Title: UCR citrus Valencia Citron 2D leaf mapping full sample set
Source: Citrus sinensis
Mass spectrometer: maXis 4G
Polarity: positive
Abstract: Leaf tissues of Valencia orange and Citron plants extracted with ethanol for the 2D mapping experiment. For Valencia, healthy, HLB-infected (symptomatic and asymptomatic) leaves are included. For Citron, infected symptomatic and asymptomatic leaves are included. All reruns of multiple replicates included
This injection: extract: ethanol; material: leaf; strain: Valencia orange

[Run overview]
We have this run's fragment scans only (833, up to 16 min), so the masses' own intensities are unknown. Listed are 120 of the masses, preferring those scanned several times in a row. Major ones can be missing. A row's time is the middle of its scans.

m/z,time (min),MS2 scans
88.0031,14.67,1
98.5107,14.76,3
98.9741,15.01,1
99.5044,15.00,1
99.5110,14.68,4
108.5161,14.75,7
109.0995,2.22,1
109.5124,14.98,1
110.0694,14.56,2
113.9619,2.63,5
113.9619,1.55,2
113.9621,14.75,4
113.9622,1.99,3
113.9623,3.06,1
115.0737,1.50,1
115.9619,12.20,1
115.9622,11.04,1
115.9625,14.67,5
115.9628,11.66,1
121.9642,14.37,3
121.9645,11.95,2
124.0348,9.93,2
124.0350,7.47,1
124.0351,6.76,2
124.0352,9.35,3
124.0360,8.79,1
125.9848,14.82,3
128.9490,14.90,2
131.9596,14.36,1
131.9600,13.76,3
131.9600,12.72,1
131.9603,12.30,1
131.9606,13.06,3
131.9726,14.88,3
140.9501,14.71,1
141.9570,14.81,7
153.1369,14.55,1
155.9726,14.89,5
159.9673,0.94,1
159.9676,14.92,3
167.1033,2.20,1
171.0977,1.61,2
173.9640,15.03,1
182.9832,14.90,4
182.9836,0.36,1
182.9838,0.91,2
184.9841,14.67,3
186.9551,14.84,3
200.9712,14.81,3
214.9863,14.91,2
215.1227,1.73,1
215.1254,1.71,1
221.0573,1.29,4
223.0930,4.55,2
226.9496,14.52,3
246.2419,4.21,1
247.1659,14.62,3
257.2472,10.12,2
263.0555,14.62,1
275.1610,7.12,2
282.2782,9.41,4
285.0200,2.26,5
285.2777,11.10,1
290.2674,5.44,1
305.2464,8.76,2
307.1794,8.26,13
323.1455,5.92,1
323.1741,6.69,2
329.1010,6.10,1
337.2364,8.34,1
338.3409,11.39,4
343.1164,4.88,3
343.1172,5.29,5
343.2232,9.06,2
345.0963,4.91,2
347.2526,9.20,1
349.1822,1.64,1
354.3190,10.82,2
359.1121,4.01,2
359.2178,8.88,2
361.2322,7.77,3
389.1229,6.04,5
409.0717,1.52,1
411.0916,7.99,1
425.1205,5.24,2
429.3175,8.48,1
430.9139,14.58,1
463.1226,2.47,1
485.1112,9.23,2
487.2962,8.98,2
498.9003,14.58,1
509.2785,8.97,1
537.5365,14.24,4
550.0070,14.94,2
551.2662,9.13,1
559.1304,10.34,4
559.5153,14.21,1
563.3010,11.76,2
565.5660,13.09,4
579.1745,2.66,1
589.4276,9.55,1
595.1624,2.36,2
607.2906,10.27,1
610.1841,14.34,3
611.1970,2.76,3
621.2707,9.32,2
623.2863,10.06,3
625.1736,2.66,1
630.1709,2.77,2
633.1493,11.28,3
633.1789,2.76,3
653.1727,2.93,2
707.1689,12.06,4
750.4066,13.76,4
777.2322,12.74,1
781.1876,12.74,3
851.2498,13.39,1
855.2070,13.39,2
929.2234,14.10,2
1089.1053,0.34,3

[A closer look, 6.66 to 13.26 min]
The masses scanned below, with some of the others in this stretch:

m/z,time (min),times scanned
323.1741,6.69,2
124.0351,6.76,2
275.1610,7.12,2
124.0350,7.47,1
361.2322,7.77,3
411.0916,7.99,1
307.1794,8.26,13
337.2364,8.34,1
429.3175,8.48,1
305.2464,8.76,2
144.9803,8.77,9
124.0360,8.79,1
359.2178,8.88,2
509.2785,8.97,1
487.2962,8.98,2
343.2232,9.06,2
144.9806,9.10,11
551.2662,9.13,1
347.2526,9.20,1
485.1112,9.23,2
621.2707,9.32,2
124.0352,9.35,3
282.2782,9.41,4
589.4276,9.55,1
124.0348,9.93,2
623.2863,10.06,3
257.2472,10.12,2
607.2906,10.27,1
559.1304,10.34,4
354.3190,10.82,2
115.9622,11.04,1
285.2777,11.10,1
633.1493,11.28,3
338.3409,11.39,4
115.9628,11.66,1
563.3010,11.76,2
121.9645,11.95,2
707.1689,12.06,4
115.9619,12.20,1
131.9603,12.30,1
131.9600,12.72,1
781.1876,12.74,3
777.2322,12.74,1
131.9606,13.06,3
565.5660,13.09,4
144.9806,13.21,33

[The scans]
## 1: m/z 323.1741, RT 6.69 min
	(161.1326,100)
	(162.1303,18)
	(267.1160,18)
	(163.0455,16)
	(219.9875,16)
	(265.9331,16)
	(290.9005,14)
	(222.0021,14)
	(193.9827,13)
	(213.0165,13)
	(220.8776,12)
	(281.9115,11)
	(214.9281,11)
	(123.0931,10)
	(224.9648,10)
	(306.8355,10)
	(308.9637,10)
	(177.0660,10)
Tentative composition C20H23N2O2+. This scan alone may not settle the call. Some main peaks are unassigned, so the spectrum may be mixed.

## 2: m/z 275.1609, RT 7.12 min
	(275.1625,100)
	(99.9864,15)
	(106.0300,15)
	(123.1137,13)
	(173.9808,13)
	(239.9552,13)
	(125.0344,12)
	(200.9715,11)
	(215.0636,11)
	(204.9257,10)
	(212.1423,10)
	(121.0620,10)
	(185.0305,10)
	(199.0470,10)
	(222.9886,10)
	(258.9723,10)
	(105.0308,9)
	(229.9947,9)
The ion is C15H24NaO3+. Another ion of the same compound would help confirm this.

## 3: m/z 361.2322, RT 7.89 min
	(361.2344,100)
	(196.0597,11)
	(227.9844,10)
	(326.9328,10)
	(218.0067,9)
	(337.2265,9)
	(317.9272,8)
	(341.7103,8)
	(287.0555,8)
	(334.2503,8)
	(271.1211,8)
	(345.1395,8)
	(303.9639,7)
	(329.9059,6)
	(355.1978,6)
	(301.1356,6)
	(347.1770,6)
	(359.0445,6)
Tentative composition C20H34NaO4+. This scan alone may not settle the call.

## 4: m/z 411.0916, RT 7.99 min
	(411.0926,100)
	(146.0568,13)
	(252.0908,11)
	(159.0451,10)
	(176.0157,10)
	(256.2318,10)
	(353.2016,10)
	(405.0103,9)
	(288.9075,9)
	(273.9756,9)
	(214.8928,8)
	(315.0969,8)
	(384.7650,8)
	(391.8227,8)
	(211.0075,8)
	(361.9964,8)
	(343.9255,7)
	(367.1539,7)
Tentative composition C22H16N2NaO5+. This scan alone may not settle the call.

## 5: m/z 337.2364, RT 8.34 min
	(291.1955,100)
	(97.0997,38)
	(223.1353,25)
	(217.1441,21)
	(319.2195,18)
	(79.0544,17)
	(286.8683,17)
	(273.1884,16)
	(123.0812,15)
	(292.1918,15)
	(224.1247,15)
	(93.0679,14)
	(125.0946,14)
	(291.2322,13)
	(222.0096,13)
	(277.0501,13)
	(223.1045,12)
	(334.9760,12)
C20H33O4+; most likely C20H32O4 as [M+H]+. No structure assigned.
Annotated peaks: 79.0544: C6H7+; 97.0997: C7H13+; 123.0812: C8H11O+; 125.0946: C8H13O+; 217.1441: C11H21O4+; 291.1955: C18H27O3+ (loss of C2H6O); 291.2322: C19H31O2+ (loss of CH2O2)
Structure candidates for C20H32O4 [M+H]+, most likely first: CCC(C)C(=O)OC1CC2CC(C(=O)OC3(C)CCCCC3)C1C2 0.07; none of these 0.93

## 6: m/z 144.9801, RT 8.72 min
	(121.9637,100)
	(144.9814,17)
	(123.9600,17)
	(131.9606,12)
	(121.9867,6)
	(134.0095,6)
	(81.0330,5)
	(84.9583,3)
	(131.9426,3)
Tentative composition C2H7ClO3P+. This scan alone may not settle the call. Some main peaks are unassigned, so the spectrum may be mixed.

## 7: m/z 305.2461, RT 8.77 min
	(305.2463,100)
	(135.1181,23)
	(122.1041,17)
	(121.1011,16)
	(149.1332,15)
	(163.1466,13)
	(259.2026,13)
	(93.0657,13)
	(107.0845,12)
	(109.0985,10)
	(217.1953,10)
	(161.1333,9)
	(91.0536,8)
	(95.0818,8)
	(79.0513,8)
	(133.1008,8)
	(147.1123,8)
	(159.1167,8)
The ion is C20H33O2+.

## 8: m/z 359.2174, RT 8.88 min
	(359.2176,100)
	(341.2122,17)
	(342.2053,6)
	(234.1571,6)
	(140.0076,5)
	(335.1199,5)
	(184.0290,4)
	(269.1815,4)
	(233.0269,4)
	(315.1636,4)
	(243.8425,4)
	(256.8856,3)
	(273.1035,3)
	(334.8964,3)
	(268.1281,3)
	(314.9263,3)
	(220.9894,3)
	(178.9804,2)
Tentative composition C20H32NaO4+. This scan alone may not settle the call.

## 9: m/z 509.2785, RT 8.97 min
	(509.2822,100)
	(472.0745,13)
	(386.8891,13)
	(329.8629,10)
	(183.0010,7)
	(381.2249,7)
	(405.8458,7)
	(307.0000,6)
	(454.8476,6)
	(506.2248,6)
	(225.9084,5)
Tentative composition C29H43NaO4P+. Another ion of the same compound would help confirm this.

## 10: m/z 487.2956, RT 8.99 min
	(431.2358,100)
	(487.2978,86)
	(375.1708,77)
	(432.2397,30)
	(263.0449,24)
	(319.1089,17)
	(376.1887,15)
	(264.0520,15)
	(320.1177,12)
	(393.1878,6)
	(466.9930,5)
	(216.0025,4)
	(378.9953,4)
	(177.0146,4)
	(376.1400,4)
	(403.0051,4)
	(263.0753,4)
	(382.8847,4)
Tentatively CC(C)(C)c1cc2c(c(C(C)(C)C)c1)OP(=O)(O)Oc1c(cc(C(C)(C)C)cc1C(C)(C)C)C2 (C29H43O4P, [M+H]+). Likely class: Organic phosphoric acids and derivatives.
Annotated peaks: 263.0449: C13H12O4P+; 319.1089: C17H20O4P+; 375.1708: C21H28O4P+; 431.2358: C25H36O4P+ (loss of C4H8); 487.2978: precursor
Structure candidates for C29H43O4P [M+H]+, most likely first: CC(C)(C)c1cc2c(c(C(C)(C)C)c1)OP(=O)(O)Oc1c(cc(C(C)(C)C)cc1C(C)(C)C)C2 0.53; COP1(=O)Oc2c(cc(C(C)(C)C)cc2C(C)(C)C)-c2cc(C(C)(C)C)cc(C(C)(C)C)c2O1 0.03; CC(C)(C)c1cc(C(C)(C)C)c2cc1Cc1cc(c(C(C)(C)C)cc1C(C)(C)C)OP(=O)(O)O2 0.03; none of these 0.41

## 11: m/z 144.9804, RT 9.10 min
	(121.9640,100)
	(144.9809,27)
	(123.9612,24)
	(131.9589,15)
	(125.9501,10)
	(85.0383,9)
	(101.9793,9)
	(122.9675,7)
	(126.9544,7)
Reads as inorganic or metal-containing ion.

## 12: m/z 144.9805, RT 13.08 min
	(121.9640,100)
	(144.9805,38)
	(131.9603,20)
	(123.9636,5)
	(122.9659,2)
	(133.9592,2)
Reads as inorganic or metal-containing ion. This scan alone may not settle the call.

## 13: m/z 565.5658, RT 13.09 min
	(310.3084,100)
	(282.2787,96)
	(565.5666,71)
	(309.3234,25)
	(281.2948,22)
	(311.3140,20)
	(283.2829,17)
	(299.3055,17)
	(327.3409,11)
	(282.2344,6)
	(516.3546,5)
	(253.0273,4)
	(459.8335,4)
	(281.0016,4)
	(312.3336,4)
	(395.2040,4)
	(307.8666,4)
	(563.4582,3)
Likely N-[2-(hexadecanoylamino)ethyl]octadecanamide, CCCCCCCCCCCCCCCCCC(=O)NCCNC(=O)CCCCCCCCCCCCCCC or a close isomer (C36H72N2O2, [M+H]+).
Annotated peaks: 281.2948: C18H37N2+; 282.2787: C18H36NO+; 299.3055: C18H39N2O+; 309.3234: C20H41N2+; 310.3084: C20H40NO+; 565.5666: precursor

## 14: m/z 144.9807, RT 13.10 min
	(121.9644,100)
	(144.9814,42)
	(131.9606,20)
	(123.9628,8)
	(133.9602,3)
Reads as inorganic or metal-containing ion.

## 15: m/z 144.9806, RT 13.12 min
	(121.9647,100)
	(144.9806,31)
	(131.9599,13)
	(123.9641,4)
Reads as inorganic or metal-containing ion. This scan alone may not settle the call.

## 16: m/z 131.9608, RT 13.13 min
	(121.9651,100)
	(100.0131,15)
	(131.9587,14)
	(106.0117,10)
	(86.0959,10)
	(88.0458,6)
Reads as inorganic or metal-containing ion.

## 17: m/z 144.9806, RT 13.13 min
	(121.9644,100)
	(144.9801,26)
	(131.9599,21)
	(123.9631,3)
Reads as inorganic or metal-containing ion. This scan alone may not settle the call.

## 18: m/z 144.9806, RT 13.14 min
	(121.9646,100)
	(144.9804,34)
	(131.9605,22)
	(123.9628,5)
Reads as inorganic or metal-containing ion. This scan alone may not settle the call.

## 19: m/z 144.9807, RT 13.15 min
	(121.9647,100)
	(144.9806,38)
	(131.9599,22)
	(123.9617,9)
Reads as inorganic or metal-containing ion.

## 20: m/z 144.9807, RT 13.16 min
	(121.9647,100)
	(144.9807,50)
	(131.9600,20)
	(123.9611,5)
Reads as inorganic or metal-containing ion. This scan alone may not settle the call.

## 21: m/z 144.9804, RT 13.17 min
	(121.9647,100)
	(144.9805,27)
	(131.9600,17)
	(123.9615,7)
Reads as inorganic or metal-containing ion.

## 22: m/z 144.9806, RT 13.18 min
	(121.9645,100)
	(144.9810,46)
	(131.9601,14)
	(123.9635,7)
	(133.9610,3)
Reads as inorganic or metal-containing ion. This scan alone may not settle the call.

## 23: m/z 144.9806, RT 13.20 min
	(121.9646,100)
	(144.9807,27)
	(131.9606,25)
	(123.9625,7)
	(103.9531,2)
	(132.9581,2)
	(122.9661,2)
Reads as inorganic or metal-containing ion. This scan alone may not settle the call.

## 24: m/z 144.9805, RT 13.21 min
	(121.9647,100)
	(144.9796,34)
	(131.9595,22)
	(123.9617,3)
Reads as inorganic or metal-containing ion. This scan alone may not settle the call.

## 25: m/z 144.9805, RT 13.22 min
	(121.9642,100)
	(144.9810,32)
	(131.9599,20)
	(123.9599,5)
Reads as inorganic or metal-containing ion. This scan alone may not settle the call.

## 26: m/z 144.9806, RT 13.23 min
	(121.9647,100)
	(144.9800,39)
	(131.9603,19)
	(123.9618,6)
Reads as inorganic or metal-containing ion. This scan alone may not settle the call.

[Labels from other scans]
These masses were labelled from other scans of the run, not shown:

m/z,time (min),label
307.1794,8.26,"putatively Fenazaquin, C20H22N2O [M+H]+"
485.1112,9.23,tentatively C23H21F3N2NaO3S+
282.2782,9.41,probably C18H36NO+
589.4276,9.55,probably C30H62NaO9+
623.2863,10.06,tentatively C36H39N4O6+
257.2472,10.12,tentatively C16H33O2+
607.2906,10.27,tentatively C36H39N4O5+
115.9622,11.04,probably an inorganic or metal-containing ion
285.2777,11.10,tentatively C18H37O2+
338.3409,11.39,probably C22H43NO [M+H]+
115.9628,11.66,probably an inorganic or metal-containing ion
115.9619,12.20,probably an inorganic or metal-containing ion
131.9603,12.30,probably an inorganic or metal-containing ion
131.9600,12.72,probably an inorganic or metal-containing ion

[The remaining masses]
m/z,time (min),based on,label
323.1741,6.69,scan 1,tentatively C20H23N2O2+ (the spectrum may be mixed)
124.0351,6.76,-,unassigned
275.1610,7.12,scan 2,probably C15H24NaO3+
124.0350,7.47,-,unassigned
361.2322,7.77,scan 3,tentatively C20H34NaO4+
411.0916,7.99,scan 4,tentatively C22H16N2NaO5+
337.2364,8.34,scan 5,probably C20H32O4 [M+H]+
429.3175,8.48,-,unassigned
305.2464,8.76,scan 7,probably C20H33O2+
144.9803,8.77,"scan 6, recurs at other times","tentatively C2H7ClO3P+ (the spectrum may be mixed) (perhaps background, or a peak's tail)"
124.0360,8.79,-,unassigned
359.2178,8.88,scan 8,tentatively C20H32NaO4+
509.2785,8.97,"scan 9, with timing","probably [M+Na]+ of the molecule that gives 487.2962 (C29H43O4P), usually a lab contaminant"
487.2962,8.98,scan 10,"tentatively CC(C)(C)c1cc2c(c(C(C)(C)C)c1)OP(=O)(O)Oc1c(cc(C(C)(C)C)cc1C(C)(C)C)C2, C29H43O4P [M+H]+, usually a lab contaminant"
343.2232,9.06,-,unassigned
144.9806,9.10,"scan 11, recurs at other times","probably an inorganic or metal-containing ion (perhaps background, or a peak's tail)"
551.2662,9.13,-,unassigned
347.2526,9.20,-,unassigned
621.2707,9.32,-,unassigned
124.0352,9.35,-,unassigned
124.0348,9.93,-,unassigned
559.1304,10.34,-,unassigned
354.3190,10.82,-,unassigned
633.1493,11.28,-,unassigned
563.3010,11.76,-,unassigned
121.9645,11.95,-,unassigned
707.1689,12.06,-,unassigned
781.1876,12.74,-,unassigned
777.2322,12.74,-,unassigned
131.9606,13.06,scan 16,probably an inorganic or metal-containing ion
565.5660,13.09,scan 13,"likely N-[2-(hexadecanoylamino)ethyl]octadecanamide or an isomer, C36H72N2O2 [M+H]+, usually a lab contaminant"
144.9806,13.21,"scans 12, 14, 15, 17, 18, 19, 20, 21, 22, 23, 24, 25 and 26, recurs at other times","probably an inorganic or metal-containing ion (perhaps background, or a peak's tail)"

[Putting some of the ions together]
- At 8.98 min, 2 masses probably come from one molecule, tentatively CC(C)(C)c1cc2c(c(C(C)(C)C)c1)OP(=O)(O)Oc1c(cc(C(C)(C)C)cc1C(C)(C)C)C2 (C29H43O4P), usually a lab contaminant: 487.2962 [M+H]+ and 509.2785 [M+Na]+.